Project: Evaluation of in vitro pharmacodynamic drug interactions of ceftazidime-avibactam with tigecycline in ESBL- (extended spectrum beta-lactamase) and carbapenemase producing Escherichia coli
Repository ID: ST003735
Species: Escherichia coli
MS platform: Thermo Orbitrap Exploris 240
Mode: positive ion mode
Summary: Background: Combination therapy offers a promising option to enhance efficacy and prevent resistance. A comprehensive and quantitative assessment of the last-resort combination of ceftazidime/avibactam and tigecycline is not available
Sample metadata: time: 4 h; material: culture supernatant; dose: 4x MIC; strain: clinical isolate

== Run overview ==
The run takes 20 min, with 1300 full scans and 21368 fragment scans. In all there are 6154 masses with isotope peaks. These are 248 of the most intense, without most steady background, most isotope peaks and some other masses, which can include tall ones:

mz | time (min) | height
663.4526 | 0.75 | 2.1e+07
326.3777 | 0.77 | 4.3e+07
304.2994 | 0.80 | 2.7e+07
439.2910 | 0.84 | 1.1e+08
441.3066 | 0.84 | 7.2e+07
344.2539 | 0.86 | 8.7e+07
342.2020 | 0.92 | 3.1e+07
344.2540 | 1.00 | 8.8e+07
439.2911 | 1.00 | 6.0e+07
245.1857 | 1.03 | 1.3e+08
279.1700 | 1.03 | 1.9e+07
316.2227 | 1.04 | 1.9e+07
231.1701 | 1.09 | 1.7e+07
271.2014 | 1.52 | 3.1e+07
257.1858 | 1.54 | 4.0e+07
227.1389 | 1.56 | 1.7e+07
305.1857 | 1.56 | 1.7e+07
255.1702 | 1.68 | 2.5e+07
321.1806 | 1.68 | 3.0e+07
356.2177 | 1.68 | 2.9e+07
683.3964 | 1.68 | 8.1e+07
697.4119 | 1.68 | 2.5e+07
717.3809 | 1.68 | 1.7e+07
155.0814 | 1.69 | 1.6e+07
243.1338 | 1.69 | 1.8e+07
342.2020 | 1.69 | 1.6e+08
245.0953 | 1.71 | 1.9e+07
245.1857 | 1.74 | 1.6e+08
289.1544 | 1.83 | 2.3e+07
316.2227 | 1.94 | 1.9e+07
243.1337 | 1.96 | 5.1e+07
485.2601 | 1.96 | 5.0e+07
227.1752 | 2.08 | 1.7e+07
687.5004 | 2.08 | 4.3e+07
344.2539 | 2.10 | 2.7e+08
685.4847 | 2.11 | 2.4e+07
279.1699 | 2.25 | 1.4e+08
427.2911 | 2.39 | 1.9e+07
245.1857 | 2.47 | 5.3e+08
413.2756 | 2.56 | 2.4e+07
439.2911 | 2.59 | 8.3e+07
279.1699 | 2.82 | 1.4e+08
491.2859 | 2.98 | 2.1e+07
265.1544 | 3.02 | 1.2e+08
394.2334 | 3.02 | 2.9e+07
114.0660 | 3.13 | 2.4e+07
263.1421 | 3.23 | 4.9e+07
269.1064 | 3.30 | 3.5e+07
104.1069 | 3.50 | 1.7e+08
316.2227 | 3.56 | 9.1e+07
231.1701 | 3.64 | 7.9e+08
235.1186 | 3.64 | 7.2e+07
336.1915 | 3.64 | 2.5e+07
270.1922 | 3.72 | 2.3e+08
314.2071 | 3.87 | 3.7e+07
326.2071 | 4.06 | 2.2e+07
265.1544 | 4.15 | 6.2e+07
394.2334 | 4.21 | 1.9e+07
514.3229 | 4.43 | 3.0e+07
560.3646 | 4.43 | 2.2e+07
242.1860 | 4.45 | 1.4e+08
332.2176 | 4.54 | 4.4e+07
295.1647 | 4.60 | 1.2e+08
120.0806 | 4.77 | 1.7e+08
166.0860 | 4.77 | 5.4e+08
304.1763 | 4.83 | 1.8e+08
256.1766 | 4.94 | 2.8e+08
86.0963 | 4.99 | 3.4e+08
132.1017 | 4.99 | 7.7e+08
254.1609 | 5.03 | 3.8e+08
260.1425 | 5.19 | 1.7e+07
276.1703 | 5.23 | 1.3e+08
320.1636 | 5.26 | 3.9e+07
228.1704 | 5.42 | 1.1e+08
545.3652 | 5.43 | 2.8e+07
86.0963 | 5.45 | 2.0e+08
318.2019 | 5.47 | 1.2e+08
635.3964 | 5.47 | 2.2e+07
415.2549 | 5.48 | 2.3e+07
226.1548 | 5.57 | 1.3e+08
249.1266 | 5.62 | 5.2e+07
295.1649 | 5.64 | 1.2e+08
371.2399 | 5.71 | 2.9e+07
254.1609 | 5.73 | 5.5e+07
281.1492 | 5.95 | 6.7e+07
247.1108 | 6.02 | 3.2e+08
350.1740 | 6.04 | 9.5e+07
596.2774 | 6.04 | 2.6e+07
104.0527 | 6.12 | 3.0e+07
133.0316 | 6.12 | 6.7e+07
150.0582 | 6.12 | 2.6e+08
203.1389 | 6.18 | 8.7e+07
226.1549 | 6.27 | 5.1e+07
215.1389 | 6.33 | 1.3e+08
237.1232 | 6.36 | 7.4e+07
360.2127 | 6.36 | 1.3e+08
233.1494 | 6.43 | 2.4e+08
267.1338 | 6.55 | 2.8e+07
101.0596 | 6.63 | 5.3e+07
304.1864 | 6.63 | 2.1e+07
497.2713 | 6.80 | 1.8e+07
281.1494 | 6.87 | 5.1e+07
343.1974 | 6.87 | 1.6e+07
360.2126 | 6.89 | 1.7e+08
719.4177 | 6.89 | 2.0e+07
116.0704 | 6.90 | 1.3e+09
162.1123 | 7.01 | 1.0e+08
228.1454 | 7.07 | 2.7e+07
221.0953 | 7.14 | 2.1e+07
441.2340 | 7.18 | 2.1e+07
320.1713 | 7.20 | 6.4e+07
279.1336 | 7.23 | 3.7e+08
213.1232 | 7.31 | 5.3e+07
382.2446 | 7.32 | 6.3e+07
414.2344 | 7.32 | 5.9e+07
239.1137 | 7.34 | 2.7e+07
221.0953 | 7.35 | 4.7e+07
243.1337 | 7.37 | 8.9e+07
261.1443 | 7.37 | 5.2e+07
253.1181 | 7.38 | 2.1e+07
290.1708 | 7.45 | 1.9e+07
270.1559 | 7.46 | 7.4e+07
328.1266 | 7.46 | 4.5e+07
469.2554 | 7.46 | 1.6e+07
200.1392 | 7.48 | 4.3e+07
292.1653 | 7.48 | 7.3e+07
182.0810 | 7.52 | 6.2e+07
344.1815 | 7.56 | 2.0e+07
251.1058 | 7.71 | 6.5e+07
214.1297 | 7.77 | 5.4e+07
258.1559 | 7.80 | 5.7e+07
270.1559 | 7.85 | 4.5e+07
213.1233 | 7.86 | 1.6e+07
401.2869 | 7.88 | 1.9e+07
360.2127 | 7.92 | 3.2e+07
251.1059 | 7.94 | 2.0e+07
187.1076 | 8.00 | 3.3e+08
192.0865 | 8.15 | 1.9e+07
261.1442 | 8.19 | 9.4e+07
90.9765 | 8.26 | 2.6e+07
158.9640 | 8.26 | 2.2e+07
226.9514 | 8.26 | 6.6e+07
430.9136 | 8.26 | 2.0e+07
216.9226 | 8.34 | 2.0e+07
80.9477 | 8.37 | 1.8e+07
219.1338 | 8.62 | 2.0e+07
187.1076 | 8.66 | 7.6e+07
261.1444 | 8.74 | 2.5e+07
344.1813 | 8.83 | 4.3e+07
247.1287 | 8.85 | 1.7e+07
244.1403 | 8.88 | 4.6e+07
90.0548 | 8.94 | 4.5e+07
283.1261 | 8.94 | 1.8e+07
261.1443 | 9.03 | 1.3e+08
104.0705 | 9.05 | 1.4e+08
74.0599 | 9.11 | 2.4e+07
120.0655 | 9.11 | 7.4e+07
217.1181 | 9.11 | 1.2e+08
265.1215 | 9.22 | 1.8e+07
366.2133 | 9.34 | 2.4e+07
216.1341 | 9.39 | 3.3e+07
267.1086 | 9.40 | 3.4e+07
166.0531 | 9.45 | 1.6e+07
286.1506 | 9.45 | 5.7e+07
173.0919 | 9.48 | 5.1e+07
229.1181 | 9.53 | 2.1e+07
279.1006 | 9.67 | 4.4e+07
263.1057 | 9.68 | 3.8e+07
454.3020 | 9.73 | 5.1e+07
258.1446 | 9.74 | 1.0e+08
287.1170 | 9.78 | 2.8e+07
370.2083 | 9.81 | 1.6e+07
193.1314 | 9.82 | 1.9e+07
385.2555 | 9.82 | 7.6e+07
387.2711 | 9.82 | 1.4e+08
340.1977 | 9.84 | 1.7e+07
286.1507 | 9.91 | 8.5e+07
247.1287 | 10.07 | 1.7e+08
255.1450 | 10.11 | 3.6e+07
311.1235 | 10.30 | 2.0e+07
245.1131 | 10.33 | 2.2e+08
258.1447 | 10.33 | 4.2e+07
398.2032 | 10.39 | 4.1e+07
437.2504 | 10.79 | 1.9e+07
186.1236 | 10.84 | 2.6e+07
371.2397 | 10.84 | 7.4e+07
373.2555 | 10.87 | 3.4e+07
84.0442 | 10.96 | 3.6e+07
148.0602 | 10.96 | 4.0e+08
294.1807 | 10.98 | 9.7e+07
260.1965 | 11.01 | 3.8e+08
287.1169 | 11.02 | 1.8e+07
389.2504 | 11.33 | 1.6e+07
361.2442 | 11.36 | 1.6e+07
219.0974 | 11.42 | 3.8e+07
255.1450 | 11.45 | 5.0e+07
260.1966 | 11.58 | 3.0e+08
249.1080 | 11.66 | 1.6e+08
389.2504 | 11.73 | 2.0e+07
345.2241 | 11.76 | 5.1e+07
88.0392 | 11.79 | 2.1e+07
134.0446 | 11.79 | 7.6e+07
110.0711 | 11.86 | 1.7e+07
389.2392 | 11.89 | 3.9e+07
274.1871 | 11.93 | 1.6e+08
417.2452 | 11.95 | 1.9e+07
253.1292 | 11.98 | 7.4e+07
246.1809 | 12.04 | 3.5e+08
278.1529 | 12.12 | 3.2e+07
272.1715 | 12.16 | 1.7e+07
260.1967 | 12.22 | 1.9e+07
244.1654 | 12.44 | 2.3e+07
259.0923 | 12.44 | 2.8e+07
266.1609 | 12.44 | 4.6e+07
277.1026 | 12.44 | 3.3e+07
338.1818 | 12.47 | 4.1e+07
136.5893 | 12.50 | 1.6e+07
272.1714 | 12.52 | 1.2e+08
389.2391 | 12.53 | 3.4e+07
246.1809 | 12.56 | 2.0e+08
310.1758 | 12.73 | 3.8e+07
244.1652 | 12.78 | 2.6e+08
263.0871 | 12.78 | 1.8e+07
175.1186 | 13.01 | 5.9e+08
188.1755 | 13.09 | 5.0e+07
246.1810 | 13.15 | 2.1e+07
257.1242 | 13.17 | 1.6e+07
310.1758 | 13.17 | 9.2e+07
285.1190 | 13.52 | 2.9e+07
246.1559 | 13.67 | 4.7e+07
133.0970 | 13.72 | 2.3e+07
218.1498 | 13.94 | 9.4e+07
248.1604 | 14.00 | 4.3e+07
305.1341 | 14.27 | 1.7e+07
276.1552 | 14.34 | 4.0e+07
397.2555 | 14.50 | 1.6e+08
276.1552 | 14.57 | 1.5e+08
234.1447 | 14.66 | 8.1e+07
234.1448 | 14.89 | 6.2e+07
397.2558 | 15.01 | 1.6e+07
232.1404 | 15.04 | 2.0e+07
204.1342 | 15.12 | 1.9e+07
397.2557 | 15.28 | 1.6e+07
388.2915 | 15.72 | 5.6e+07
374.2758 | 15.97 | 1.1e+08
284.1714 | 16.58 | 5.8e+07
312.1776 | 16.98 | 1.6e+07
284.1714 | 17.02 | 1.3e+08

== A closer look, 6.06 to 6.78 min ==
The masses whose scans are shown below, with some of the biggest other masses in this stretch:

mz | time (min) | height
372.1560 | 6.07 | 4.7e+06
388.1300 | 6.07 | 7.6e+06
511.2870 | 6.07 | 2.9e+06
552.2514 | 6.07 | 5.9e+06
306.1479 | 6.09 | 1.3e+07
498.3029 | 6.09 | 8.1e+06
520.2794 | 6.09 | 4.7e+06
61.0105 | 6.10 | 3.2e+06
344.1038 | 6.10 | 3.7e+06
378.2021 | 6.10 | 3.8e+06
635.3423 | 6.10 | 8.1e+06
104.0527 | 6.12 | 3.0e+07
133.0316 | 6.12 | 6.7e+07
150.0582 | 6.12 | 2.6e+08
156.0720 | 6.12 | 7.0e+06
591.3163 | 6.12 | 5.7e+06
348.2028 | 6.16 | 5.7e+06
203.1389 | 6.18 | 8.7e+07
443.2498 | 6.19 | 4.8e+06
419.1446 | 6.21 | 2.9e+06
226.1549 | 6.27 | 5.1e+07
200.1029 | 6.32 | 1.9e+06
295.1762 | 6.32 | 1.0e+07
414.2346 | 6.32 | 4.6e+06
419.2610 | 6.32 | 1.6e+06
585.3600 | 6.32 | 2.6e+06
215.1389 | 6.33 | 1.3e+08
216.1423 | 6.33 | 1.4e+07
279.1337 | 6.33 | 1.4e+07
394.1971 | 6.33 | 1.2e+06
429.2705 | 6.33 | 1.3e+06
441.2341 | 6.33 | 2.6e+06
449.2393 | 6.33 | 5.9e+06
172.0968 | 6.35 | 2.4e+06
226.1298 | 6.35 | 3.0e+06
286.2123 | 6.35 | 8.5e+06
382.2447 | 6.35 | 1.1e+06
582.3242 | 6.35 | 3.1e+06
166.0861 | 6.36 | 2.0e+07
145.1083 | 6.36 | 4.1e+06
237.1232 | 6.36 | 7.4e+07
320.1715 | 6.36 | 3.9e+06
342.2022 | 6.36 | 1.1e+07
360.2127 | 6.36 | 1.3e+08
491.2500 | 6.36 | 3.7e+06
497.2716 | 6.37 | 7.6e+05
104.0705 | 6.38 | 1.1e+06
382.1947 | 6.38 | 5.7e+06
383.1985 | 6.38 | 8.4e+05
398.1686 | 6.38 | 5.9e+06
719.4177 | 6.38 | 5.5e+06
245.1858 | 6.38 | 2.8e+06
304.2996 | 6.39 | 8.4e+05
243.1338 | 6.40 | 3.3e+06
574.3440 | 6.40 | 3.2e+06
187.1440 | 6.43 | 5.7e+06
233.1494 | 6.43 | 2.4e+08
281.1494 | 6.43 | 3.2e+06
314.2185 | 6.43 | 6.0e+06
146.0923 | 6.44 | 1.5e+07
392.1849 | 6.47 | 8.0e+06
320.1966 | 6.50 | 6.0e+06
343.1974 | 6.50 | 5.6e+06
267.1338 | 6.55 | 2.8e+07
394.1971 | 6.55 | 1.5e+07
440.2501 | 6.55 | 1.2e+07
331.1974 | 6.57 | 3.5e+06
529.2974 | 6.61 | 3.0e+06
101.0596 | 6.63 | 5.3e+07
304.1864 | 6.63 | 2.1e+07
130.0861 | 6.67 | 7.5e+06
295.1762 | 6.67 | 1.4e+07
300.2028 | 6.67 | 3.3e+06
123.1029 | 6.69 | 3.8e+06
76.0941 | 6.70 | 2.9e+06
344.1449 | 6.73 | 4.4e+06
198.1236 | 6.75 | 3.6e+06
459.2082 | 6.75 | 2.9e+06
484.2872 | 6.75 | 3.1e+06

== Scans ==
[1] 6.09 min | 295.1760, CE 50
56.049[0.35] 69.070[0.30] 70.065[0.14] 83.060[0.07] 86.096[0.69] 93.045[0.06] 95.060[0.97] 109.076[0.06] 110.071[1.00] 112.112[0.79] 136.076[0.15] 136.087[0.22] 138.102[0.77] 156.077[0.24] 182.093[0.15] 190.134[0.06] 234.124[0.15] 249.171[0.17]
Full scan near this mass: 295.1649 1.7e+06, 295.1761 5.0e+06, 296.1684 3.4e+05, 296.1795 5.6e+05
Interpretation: Ion C14H23N4O3+, likely [M+H]+ of C14H22N4O3; structure open. Estimated probability 0.80. Class: Carboxylic acids and derivatives.
Peaks: 56.049 = C3H6N+; 69.070 = C5H9+; 70.065 = C4H8N+; 83.060 = C4H7N2+; 86.096 = C5H12N+; 93.045 = C5H5N2+; 95.060 = C5H7N2+; 109.076 = C6H9N2+; 110.071 = C5H8N3+; 112.112 = C7H14N+; 136.076 = C8H10NO+; 136.087 = C7H10N3+; 138.102 = C7H12N3+; 156.077 = C6H10N3O2+; 182.093 = C8H12N3O2+; 190.134 = C11H16N3+; 234.124 = C12H16N3O2+ (C2H7NO lost); 249.171 = C13H21N4O+ (CH2O2 lost)

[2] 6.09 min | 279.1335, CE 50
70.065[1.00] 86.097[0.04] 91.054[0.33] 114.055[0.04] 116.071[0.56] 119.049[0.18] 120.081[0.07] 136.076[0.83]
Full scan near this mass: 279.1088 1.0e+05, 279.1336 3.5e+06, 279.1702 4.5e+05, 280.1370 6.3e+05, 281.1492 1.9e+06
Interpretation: Neutral formula C14H18N2O4 ([M+H]+); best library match tyrosyl-proline, SMILES NC(Cc1ccc(O)cc1)C(=O)N1CCCC1C(=O)O.
Peaks: 70.065 = C4H8N+ pyrrolinium (proline/pyrrolidine immonium); 86.097 = C5H12N+; 91.054 = C7H7+ benzyl/tropylium; 114.055 = C5H8NO2+ (piece *N1CCCC1C(=O)O); 116.071 = C5H10NO2+ (piece *N1CCCC1C(=O)O); 119.049 = C8H7O+; 136.076 = C8H10NO+ tyrosine immonium

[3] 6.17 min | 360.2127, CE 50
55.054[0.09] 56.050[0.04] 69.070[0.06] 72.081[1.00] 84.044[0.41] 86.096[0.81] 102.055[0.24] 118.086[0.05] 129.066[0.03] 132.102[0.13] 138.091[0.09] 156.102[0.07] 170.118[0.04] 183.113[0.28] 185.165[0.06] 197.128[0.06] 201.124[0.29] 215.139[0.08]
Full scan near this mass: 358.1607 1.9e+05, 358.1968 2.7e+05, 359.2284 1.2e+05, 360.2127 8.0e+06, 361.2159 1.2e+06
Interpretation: [M+H]+ of C16H29N3O6; a weak lead is Glu-Val-Leu, CC(C)CC(NC(=O)C(NC(=O)C(N)CCC(=O)O)C(C)C)C(=O)O or something close to it. Estimated probability 0.52. Class: Polypeptides.
Peaks: 55.054 = C4H7+; 69.070 = C5H9+; 72.081 = C4H10N+; 84.044 = C4H6NO+; 86.096 = C5H12N+; 102.055 = C4H8NO2+; 118.086 = C5H12NO2+; 132.102 = C6H14NO2+; 138.091 = C8H12NO+; 156.102 = C8H14NO2+; 183.113 = C9H15N2O2+; 185.165 = C10H21N2O+; 197.128 = C10H17N2O2+; 201.124 = C9H17N2O3+; 215.139 = C10H19N2O3+

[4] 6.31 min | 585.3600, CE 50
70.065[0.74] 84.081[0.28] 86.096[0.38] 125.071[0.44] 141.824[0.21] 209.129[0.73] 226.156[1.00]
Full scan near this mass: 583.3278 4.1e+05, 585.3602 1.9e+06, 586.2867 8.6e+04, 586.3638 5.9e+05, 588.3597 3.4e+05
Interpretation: Precursor ion composition C23H53F3N4O7P+; no structure assigned.
Peaks: 70.065 = C4H8N+; 84.081 = C5H10N+; 86.096 = C5H12N+

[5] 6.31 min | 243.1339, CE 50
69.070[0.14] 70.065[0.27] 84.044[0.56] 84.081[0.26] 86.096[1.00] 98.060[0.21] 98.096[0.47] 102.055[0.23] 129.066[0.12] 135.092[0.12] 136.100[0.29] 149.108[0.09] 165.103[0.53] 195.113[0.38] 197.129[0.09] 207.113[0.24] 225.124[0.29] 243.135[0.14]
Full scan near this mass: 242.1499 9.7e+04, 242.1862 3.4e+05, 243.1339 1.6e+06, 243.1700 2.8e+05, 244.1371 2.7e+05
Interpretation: Composition C11H19N2O4+; not identified further. Estimated probability 0.99.
Peaks: 69.070 = C5H9+; 70.065 = C4H8N+; 84.044 = C4H6NO+; 84.081 = C5H10N+; 86.096 = C5H12N+; 98.060 = C5H8NO+; 98.096 = C6H12N+; 102.055 = C4H8NO2+; 129.066 = C5H9N2O2+; 135.092 = C8H11N2+; 136.100 = C8H12N2+•; 149.108 = C9H13N2+ (C2H6O4 lost); 165.103 = C9H13N2O+ (C2H6O3 lost); 195.113 = C10H15N2O2+ (CH4O2 lost); 197.129 = C10H17N2O2+ (CH2O2 lost); 207.113 = C11H15N2O2+ (2 H2O lost); 225.124 = C11H17N2O3+ (H2O lost); 243.135 = C11H19N2O4+ precursor

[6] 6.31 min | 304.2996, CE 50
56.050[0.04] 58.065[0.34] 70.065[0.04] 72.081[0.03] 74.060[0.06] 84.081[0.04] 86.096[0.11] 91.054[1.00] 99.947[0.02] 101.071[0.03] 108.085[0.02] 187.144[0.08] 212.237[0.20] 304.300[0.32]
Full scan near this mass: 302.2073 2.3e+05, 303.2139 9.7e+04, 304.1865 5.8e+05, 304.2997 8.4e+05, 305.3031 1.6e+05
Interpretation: Composition C21H38N+; not identified further. Estimated probability 1.00. Class: Benzene and substituted derivatives.
Peaks: 58.065 = C3H8N+; 86.096 = C5H12N+; 91.054 = C7H7+; 212.237 = C14H30N+ (C7H8 lost); 304.300 = C21H38N+ precursor

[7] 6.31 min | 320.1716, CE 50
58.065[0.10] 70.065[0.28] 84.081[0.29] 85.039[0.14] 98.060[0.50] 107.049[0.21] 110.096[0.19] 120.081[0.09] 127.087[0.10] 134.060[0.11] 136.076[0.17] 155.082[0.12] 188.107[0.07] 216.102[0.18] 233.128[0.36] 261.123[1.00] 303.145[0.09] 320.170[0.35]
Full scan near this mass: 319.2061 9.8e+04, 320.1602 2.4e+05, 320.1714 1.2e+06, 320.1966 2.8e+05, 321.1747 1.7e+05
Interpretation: Ion C15H22N5O3+, likely [M+H]+ of C15H21N5O3; structure open. Estimated probability 0.98.
Peaks: 58.065 = C3H8N+; 70.065 = C4H8N+; 84.081 = C5H10N+; 85.039 = C3H5N2O+; 98.060 = C5H8NO+; 107.049 = C7H7O+; 110.096 = C7H12N+; 120.081 = C8H10N+; 127.087 = C6H11N2O+; 134.060 = C8H8NO+; 136.076 = C8H10NO+; 155.082 = C7H11N2O2+; 188.107 = C12H14NO+; 216.102 = C13H14NO2+; 233.128 = C13H17N2O2+ (C2H5N3O lost); 261.123 = C14H17N2O3+ (CH5N3 lost); 303.145 = C15H19N4O3+ (NH3 lost); 320.170 = C15H22N5O3+ precursor
Structure candidates for C15H21N5O3 [M+H]+, most likely first: N=C(N)NCCCC1NC(=O)C(Cc2ccc(O)cc2)NC1=O (0.43); none of these (0.57)

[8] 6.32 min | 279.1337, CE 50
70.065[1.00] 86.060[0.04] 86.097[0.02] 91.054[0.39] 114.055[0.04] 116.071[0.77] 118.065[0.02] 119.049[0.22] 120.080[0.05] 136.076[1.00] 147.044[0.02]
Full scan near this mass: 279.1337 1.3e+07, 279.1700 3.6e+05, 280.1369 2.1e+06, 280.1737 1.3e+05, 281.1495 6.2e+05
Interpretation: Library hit: tyrosyl-proline; C14H18N2O4; [M+H]+; NC(Cc1ccc(O)cc1)C(=O)N1CCCC1C(=O)O. Belongs to Organic acids and derivatives > Carboxylic acids and derivatives.
Peaks: 70.065 = C4H8N+ pyrrolinium (proline/pyrrolidine immonium); 86.097 = C5H12N+; 91.054 = C7H7+ benzyl/tropylium; 114.055 = C5H8NO2+ (piece *N1CCCC1C(=O)O); 116.071 = C5H10NO2+ (piece *N1CCCC1C(=O)O); 119.049 = C8H7O+; 136.076 = C8H10NO+ tyrosine immonium; 147.044 = C9H7O2+

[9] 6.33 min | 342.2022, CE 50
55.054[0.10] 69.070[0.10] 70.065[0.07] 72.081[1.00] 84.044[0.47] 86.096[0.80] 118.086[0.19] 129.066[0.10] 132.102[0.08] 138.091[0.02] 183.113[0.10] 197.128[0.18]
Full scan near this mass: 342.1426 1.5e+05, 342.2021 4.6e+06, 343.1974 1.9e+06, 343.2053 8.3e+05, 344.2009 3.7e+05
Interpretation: Elutes with scan 3, and the two masses fit one molecule, C16H29N3O6, as [M+H]+ there and [M+H-H2O]+ here. The ion is then C16H28N3O5+.
Peaks: 55.054 = C4H7+; 69.070 = C5H9+; 70.065 = C4H8N+; 72.081 = C4H10N+; 84.044 = C4H6NO+; 86.096 = C5H12N+; 118.086 = C5H12NO2+; 129.066 = C5H9N2O2+; 132.102 = C6H14NO2+; 183.113 = C9H15N2O2+; 197.128 = C10H17N2O2+
Structure candidates, most likely first: Glu-Ile-Val, CCC(C)C(NC(=O)C(N)CCC(=O)O)C(=O)NC(C(=O)O)C(C)C as [M+H-H2O]+ (0.11); CCC(C)C(NC(=O)C1CCC(=O)N1)C(=O)NC(C(=O)O)C(C)C as [M+H]+ (in silico) (0.09); none of these (0.80)

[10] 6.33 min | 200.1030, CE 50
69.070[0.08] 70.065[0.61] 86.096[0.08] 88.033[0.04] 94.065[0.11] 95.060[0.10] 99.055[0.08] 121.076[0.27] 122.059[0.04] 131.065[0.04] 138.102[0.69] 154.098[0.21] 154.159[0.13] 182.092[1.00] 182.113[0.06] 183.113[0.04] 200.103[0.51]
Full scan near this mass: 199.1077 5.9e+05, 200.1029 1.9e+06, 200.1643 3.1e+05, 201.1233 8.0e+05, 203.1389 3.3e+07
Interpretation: Ion C8H14N3O3+, likely [M+H]+ of C8H13N3O3; structure open. Estimated probability 0.75. Class: Carboxylic acids and derivatives.
Peaks: 69.070 = C5H9+; 70.065 = C4H8N+; 86.096 = C5H12N+; 94.065 = C6H8N+; 95.060 = C5H7N2+; 99.055 = C4H7N2O+; 121.076 = C7H9N2+ (CH5NO3 lost); 138.102 = C7H12N3+ (CH2O3 lost); 154.098 = C7H12N3O+ (CH2O2 lost); 182.092 = C8H12N3O2+ (H2O lost); 200.103 = C8H14N3O3+ precursor

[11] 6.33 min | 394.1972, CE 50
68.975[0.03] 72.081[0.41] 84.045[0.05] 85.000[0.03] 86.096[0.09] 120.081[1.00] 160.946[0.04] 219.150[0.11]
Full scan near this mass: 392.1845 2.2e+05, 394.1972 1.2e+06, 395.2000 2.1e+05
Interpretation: Ion C19H28N3O6+, likely [M+H]+ of C19H27N3O6; structure open. Estimated probability 1.00.
Peaks: 72.081 = C4H10N+; 84.045 = C4H6NO+; 86.096 = C5H12N+; 120.081 = C8H10N+; 219.150 = C13H19N2O+
Structure candidates for C19H27N3O6 [M+H]+, most likely first: Phe-Val-Glu, CC(C)C(NC(=O)C(N)Cc1ccccc1)C(=O)NC(CCC(=O)O)C(=O)O (0.23); Val-Phe-Glu, CC(C)C(N)C(=O)NC(Cc1ccccc1)C(=O)NC(CCC(=O)O)C(=O)O (0.05); none of these (0.72)

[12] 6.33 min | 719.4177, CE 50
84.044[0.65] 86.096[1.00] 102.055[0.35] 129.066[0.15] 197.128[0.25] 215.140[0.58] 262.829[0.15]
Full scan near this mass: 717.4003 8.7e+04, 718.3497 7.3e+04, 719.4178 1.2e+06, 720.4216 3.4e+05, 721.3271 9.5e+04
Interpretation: Composition C32H59N6O12+; not identified further. Estimated probability 0.95.
Peaks: 84.044 = C4H6NO+; 86.096 = C5H12N+; 102.055 = C4H8NO2+; 129.066 = C5H9N2O2+; 197.128 = C10H17N2O2+; 215.140 = C10H19N2O3+
Structure candidates for C16H29N3O6 [2M+H]+, most likely first: Glu-Leu-Val, CC(C)CC(NC(=O)C(N)CCC(=O)O)C(=O)NC(C(=O)O)C(C)C (0.10); Glu-Ile-Val, CCC(C)C(NC(=O)C(N)CCC(=O)O)C(=O)NC(C(=O)O)C(C)C (0.06); none of these (0.84)

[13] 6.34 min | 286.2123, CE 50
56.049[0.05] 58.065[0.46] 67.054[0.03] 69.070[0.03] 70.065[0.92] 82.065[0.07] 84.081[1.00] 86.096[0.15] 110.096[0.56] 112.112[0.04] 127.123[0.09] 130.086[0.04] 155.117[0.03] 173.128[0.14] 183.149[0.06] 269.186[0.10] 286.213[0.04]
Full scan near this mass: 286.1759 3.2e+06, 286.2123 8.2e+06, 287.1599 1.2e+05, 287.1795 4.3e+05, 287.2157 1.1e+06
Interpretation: Best ion formula, uncertain: C14H28N3O3+. Estimated probability 0.82. Class: Carboxylic acids and derivatives.
Peaks: 56.049 = C3H6N+; 58.065 = C3H8N+; 70.065 = C4H8N+; 82.065 = C5H8N+; 84.081 = C5H10N+; 86.096 = C5H12N+; 110.096 = C7H12N+; 112.112 = C7H14N+; 127.123 = C7H15N2+; 130.086 = C6H12NO2+; 173.128 = C8H17N2O2+; 183.149 = C10H19N2O+; 269.186 = C14H25N2O3+ (NH3 lost); 286.213 = C14H28N3O3+ precursor

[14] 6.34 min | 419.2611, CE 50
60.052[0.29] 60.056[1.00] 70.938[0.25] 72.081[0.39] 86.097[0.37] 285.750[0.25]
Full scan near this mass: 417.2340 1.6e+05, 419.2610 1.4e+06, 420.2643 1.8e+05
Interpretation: Fragments with one fitting formula: 86.097 C5H12N+, 72.081 C4H10N+. Possible markers: 86.097 (leucine or isoleucine immonium). No formula scored well. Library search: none.

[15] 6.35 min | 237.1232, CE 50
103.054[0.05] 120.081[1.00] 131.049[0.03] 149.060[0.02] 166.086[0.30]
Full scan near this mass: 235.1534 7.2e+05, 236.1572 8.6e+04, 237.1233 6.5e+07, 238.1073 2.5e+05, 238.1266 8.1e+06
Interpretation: Ion C12H17N2O3+, likely [M+H]+ of C12H16N2O3; structure open. Estimated probability 0.99.
Peaks: 103.054 = C8H7+; 120.081 = C8H10N+; 166.086 = C9H12NO2+ (C3H5NO lost)
Structure candidates for C12H16N2O3 [M+H]+, most likely first: 2-(ethylcarbamoylamino)-3-phenylpropanoic acid, CCNC(=O)NC(Cc1ccccc1)C(=O)O (0.14); Ala-phe, CC(N)C(=O)NC(Cc1ccccc1)C(=O)O (0.11); beta-Ala-Phe, NCCC(=O)NC(Cc1ccccc1)C(=O)O (0.05); none of these (0.70)

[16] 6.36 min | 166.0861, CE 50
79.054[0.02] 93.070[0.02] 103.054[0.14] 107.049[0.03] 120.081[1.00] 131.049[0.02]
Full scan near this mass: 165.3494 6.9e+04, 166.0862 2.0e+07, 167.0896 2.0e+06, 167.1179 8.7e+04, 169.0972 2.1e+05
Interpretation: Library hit: Phenylalanine; C9H11NO2; [M+H]+; NC(Cc1ccccc1)C(=O)O.
Peaks: 79.054 = C6H7+ (C3H5NO2 lost); 93.070 = C7H9+ (C2H3NO2 lost); 103.054 = C8H7+ (CH5NO2 lost); 107.049 = C7H7O+ (C2H5NO lost); 120.081 = C8H10N+ (CH2O2 lost); 131.049 = C9H7O+ (H2O + NH3 lost)

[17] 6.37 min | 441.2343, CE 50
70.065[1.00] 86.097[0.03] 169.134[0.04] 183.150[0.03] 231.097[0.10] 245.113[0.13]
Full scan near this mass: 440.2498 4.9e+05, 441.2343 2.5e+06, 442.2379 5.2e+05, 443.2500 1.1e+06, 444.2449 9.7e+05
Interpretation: Ion C20H33N4O7+, likely [M+H]+ of C20H32N4O7; structure open. Estimated probability 0.99. Class: Polypeptides.
Peaks: 70.065 = C4H8N+; 231.097 = C9H15N2O5+; 245.113 = C10H17N2O5+
Structure candidates for C20H32N4O7 [M+H]+, most likely first: CC(C)C(NC(=O)C1CCCN1)C(=O)N1CCCC1C(=O)NC(CCC(=O)O)C(=O)O (in silico) (0.16); CC(C)C(N)C(=O)N1CCCC1C(=O)N1CCCC1C(=O)NC(CCC(=O)O)C(=O)O (in silico) (0.03); none of these (0.81)

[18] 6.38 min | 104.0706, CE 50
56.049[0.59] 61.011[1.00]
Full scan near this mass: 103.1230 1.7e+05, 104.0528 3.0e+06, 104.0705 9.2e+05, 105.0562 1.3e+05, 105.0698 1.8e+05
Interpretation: Ion C4H10NO2+, likely [M+H]+ of C4H9NO2; structure open. Some main peaks are unassigned, so the spectrum may be mixed. The spectrum may be mixed.

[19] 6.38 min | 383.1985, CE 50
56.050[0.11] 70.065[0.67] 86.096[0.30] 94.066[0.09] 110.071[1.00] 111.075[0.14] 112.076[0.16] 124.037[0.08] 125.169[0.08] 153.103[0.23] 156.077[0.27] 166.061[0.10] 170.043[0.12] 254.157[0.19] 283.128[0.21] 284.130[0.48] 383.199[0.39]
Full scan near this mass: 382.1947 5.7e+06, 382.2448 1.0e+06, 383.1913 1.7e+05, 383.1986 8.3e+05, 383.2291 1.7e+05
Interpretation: Ion C16H29N3NaO6+, likely [M+Na]+ of C16H29N3O6; structure open. What was isolated is the M+1 isotope of that ion. Estimated probability 0.72.

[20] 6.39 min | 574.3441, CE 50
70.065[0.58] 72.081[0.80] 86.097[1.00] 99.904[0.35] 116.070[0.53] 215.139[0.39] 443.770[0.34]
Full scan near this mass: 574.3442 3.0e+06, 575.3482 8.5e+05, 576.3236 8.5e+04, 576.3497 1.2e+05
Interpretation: Ion C26H48N5O9+, likely [M+H]+ of C26H47N5O9; structure open. A better scan would help confirm this. Estimated probability 0.90.
Peaks: 70.065 = C4H8N+; 72.081 = C4H10N+; 86.097 = C5H12N+; 116.070 = C5H10NO2+; 215.139 = C10H19N2O3+

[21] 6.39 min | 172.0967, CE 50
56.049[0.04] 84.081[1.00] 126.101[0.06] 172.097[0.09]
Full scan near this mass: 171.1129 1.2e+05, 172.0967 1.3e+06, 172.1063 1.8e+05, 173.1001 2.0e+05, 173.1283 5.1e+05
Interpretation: Ion C8H14NO3+, likely [M+H]+ of C8H13NO3; structure open. Estimated probability 0.97.
Peaks: 56.049 = C3H6N+; 84.081 = C5H10N+ (C3H4O3 lost); 172.097 = C8H14NO3+ precursor

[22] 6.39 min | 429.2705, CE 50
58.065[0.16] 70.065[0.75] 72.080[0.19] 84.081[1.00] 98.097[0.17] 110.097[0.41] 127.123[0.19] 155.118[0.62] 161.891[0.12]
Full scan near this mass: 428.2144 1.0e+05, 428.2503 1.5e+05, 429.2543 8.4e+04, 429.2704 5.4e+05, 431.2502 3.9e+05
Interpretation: [2M+H]+ of C10H18N2O3; a weak lead is Valylproline, CC(C)C(N)C(=O)N1CCCC1C(=O)O or something close to it. This ion alone may not settle the call. Estimated probability 0.60.
Peaks: 58.065 = C3H8N+; 70.065 = C4H8N+; 72.080 = C4H10N+; 84.081 = C5H10N+; 98.097 = C6H12N+; 110.097 = C7H12N+; 127.123 = C7H15N2+; 155.118 = C8H15N2O+

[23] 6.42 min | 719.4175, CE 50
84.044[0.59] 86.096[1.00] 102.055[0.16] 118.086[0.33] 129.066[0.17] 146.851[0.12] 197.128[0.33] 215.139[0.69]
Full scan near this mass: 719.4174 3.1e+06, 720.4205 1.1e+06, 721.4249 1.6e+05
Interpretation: Composition C32H59N6O12+; not identified further. Estimated probability 0.95.
Peaks: 84.044 = C4H6NO+; 86.096 = C5H12N+; 102.055 = C4H8NO2+; 118.086 = C5H12NO2+; 129.066 = C5H9N2O2+; 197.128 = C10H17N2O2+; 215.139 = C10H19N2O3+
Structure candidates for C16H29N3O6 [2M+H]+, most likely first: Glu-Leu-Val, CC(C)CC(NC(=O)C(N)CCC(=O)O)C(=O)NC(C(=O)O)C(C)C (0.10); Glu-Ile-Val, CCC(C)C(NC(=O)C(N)CCC(=O)O)C(=O)NC(C(=O)O)C(C)C (0.06); none of these (0.84)

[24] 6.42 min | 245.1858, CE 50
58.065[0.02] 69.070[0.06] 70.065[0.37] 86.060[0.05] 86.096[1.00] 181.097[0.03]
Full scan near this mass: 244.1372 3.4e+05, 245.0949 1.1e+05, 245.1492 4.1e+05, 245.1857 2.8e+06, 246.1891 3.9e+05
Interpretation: [M+H]+ of C12H24N2O3; a weak lead is H-Leu-Ile-OH, CCC(C)C(NC(=O)C(N)CC(C)C)C(=O)O or something close to it. Estimated probability 0.57. Class: Carboxylic acids and derivatives.
Peaks: 69.070 = C5H9+; 70.065 = C4H8N+; 86.060 = C4H8NO+; 86.096 = C5H12N+

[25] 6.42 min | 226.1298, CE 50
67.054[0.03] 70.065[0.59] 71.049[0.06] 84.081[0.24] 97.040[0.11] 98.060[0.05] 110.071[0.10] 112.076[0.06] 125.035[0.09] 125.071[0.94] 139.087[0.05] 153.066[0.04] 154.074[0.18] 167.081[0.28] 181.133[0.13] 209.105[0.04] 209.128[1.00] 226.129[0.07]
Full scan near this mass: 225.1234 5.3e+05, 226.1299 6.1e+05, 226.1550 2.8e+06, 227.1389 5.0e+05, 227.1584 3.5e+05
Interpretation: Fragments with one fitting formula: 167.081 C8H11N2O2+, 125.071 C6H9N2O+, 125.035 C5H5N2O2+, 110.071 C5H8N3+, 97.040 C4H5N2O+, 84.081 C5H10N+, 70.065 C4H8N+. Possible markers: 84.081 (lysine or pipecolate immonium), 70.065 (proline immonium). No formula scored well. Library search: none. The spectrum may be mixed.

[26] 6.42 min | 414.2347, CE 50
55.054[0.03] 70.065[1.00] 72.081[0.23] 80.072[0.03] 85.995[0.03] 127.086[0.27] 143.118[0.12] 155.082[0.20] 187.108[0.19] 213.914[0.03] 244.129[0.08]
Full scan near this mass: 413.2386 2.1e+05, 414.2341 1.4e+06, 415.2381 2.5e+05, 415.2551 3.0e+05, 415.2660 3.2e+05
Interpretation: [M+H]+ of C18H31N5O6; a weak lead is CC(N)C(=O)NC(C(=O)NCC(=O)N1CCCC1C(=O)NC(C)C(=O)O)C(C)C or something close to it. Estimated probability 0.51. Class: Polypeptides.
Peaks: 70.065 = C4H8N+; 72.081 = C4H10N+; 127.086 = C6H11N2O+; 143.118 = C7H15N2O+; 155.082 = C7H11N2O2+; 187.108 = C8H15N2O3+; 244.129 = C10H18N3O4+
Structure candidates for C18H31N5O6 [M+H]+, most likely first: CC(N)C(=O)NC(C(=O)NCC(=O)N1CCCC1C(=O)NC(C)C(=O)O)C(C)C (0.39); CC(NC(=O)C1CCCN1C(=O)CNC(=O)C(C)NC(=O)C(N)C(C)C)C(=O)O (in silico) (0.03); none of these (0.58)

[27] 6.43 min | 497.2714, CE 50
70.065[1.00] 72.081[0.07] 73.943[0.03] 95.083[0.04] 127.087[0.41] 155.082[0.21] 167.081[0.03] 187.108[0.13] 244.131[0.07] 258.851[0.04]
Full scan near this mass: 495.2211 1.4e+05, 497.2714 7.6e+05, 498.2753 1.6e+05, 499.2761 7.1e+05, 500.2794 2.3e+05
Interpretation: [M+H]+ of C22H36N6O7; a weak lead is CC(NC(=O)C1CCCN1C(=O)CNC(=O)C(NC(=O)C1CCCN1C(=O)CN)C(C)C)C(=O)O or something close to it. Estimated probability 0.55.
Peaks: 70.065 = C4H8N+; 72.081 = C4H10N+; 127.087 = C6H11N2O+; 155.082 = C7H11N2O2+; 187.108 = C8H15N2O3+

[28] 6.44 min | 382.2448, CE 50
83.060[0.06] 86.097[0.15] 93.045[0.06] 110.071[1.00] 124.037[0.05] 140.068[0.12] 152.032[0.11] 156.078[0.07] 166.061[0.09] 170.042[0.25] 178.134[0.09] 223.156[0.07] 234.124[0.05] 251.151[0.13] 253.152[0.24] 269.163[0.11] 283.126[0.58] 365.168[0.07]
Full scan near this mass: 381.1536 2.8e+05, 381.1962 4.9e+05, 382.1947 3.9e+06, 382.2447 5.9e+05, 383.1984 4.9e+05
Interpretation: [M+H]+ of C18H31N5O4; a weak lead is CCC(C)C(N)C(=O)NC(Cc1cnc[nH]1)C(=O)NC(CC(C)C)C(=O)O or something close to it. Estimated probability 0.51. Class: Polypeptides. The spectrum may be mixed.
Peaks: 83.060 = C4H7N2+; 86.097 = C5H12N+; 93.045 = C5H5N2+; 110.071 = C5H8N3+; 152.032 = C5H4N4O2+•; 166.061 = C7H8N3O2+; 178.134 = C10H16N3+; 223.156 = C11H19N4O+; 234.124 = C12H16N3O2+; 251.151 = C12H19N4O2+; 283.126 = C11H17N5O4+•

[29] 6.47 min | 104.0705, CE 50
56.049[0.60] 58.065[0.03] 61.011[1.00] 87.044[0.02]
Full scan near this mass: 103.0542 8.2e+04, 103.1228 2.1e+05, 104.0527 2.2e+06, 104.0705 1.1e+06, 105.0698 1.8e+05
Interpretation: Ion C4H10NO2+, likely [M+H]+ of C4H9NO2; structure open. Some main peaks are unassigned, so the spectrum may be mixed. The spectrum may be mixed.

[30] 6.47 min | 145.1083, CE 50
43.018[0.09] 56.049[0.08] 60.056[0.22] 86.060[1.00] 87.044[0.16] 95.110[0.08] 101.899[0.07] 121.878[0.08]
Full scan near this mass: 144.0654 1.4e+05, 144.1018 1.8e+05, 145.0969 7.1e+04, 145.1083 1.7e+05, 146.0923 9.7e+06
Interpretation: Likely 4-guanidinobutanamide, NC(=O)CCCN=C(N)N (C5H12N4O, [M+H]+). Estimated probability 0.78.
Peaks: 43.018 = C2H3O+; 56.049 = C3H6N+ (C2H7N3O lost); 86.060 = C4H8NO+ (piece *CCCC(N)=O)
Structure candidates for C5H12N4O [M+H]+, most likely first: 4-guanidinobutanamide, NC(=O)CCCN=C(N)N (0.78); none of these (0.22)

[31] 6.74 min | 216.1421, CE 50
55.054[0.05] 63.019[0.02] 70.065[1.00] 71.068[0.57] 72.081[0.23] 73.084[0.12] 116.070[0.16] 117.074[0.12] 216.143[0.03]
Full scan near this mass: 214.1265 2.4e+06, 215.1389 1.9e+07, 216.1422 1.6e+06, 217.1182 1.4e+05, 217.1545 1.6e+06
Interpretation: Ion C10H19N2O3+, likely [M+H]+ of C10H18N2O3; structure open. Estimated probability 0.93. Class: Carboxylic acids and derivatives. What was isolated is the M+1 isotope of that ion.

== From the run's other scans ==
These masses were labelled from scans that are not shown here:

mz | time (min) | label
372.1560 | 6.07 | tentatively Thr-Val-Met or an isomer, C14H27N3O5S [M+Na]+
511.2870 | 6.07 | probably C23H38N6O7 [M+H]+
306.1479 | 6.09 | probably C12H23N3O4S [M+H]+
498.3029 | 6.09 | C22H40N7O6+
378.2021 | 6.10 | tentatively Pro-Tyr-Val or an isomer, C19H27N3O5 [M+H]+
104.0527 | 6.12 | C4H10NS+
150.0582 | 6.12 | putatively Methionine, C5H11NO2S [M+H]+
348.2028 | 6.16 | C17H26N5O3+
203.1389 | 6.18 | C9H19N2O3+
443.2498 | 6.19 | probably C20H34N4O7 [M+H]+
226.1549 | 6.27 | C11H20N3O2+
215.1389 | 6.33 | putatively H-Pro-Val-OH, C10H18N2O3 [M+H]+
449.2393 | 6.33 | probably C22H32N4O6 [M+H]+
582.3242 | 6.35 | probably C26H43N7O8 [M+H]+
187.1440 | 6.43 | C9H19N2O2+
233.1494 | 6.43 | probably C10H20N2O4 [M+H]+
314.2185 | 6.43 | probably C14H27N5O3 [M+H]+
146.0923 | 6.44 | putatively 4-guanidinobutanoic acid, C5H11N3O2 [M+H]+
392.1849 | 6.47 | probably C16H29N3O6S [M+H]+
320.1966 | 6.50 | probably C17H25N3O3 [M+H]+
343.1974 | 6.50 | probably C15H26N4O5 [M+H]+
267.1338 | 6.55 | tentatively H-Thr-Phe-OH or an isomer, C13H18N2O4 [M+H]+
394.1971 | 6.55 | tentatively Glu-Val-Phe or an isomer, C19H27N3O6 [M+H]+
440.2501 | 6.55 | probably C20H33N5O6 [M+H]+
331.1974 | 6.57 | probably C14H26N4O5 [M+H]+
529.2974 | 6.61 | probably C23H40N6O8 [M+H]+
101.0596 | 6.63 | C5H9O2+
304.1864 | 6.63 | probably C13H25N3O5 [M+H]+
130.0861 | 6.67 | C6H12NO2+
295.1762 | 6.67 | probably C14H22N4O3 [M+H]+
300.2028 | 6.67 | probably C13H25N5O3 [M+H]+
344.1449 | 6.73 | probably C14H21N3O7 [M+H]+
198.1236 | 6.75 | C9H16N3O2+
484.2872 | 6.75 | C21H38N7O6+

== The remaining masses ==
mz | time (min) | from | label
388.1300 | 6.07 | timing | probably [M+K]+ of the molecule that gives 372.1560 (tentatively Thr-Val-Met or an isomer)
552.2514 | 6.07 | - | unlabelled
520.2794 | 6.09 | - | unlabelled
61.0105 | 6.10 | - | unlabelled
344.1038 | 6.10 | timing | probably [M+K]+ of the molecule that gives 306.1479 (C12H23N3O4S)
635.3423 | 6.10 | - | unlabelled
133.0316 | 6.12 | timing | probably [M+H-NH3]+ of the molecule that gives 150.0582 (putatively Methionine)
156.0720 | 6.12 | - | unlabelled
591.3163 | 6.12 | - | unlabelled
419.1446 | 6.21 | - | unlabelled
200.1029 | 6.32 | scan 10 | probably C8H13N3O3 [M+H]+
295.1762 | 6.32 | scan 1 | probably C14H22N4O3 [M+H]+
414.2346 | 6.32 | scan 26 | tentatively CC(N)C(=O)NC(C(=O)NCC(=O)N1CCCC1C(=O)NC(C)C(=O)O)C(C)C or an isomer, C18H31N5O6 [M+H]+
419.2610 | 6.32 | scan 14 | unlabelled
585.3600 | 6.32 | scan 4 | C23H53F3N4O7P+
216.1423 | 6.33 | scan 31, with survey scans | probably an isotope peak of 215.1389
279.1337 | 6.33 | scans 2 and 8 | putatively tyrosyl-proline, C14H18N2O4 [M+H]+
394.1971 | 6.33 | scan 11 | probably C19H27N3O6 [M+H]+
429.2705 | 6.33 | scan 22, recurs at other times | tentatively Valylproline or an isomer, C10H18N2O3 [2M+H]+ (perhaps background, or a peak's tail)
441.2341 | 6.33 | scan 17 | probably C20H32N4O7 [M+H]+
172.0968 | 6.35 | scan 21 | probably C8H13NO3 [M+H]+
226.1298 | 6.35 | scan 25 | unlabelled
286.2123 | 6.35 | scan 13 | tentatively C14H28N3O3+
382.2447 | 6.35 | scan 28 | tentatively CCC(C)C(N)C(=O)NC(Cc1cnc[nH]1)C(=O)NC(CC(C)C)C(=O)O or an isomer, C18H31N5O4 [M+H]+ (the spectrum may be mixed)
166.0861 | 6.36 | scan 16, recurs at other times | putatively Phenylalanine, C9H11NO2 [M+H]+ (perhaps background, or a peak's tail)
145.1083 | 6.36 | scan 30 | likely 4-guanidinobutanamide, C5H12N4O [M+H]+
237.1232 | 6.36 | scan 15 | probably C12H16N2O3 [M+H]+
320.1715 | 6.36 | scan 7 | probably C15H21N5O3 [M+H]+
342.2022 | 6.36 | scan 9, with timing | probably [M+H-H2O]+ of the molecule that gives 360.2127 (tentatively Glu-Val-Leu or an isomer)
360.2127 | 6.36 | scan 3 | tentatively Glu-Val-Leu or an isomer, C16H29N3O6 [M+H]+
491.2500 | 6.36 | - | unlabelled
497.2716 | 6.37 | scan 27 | tentatively CC(NC(=O)C1CCCN1C(=O)CNC(=O)C(NC(=O)C1CCCN1C(=O)CN)C(C)C)C(=O)O or an isomer, C22H36N6O7 [M+H]+
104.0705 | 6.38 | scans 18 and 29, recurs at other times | probably C4H9NO2 [M+H]+ (the spectrum may be mixed) (perhaps background, or a peak's tail)
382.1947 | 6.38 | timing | probably [M+Na]+ of the molecule that gives 360.2127 (tentatively Glu-Val-Leu or an isomer)
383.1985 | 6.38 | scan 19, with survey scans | probably an isotope peak of 382.1947
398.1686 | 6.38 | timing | probably [M+K]+ of the molecule that gives 360.2127 (tentatively Glu-Val-Leu or an isomer)
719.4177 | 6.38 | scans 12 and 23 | C32H59N6O12+
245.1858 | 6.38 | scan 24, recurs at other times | tentatively H-Leu-Ile-OH or an isomer, C12H24N2O3 [M+H]+ (perhaps background, or a peak's tail)
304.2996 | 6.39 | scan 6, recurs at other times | C21H38N+ (perhaps background, or a peak's tail)
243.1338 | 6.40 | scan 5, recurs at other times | C11H19N2O4+ (perhaps background, or a peak's tail)
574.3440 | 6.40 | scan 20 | probably C26H47N5O9 [M+H]+
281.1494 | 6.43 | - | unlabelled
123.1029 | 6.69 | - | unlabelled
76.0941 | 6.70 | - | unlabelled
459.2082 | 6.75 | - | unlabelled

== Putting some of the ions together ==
- At 6.07 min, 2 masses probably come from one molecule, tentatively Thr-Val-Met or an isomer (C14H27N3O5S): 372.1560 [M+Na]+ and 388.1300 [M+K]+.
- At 6.09 min, 2 masses probably come from one molecule, C12H23N3O4S: 306.1479 [M+H]+ and 344.1038 [M+K]+.
- At 6.12 min, 2 masses probably come from one molecule, putatively Methionine (C5H11NO2S): 150.0582 [M+H]+ and 133.0316 [M+H-NH3]+.
- At 6.36 min, 4 masses probably come from one molecule, tentatively Glu-Val-Leu or an isomer (C16H29N3O6): 360.2127 [M+H]+, 382.1947 [M+Na]+, 398.1686 [M+K]+ and 342.2022 [M+H-H2O]+.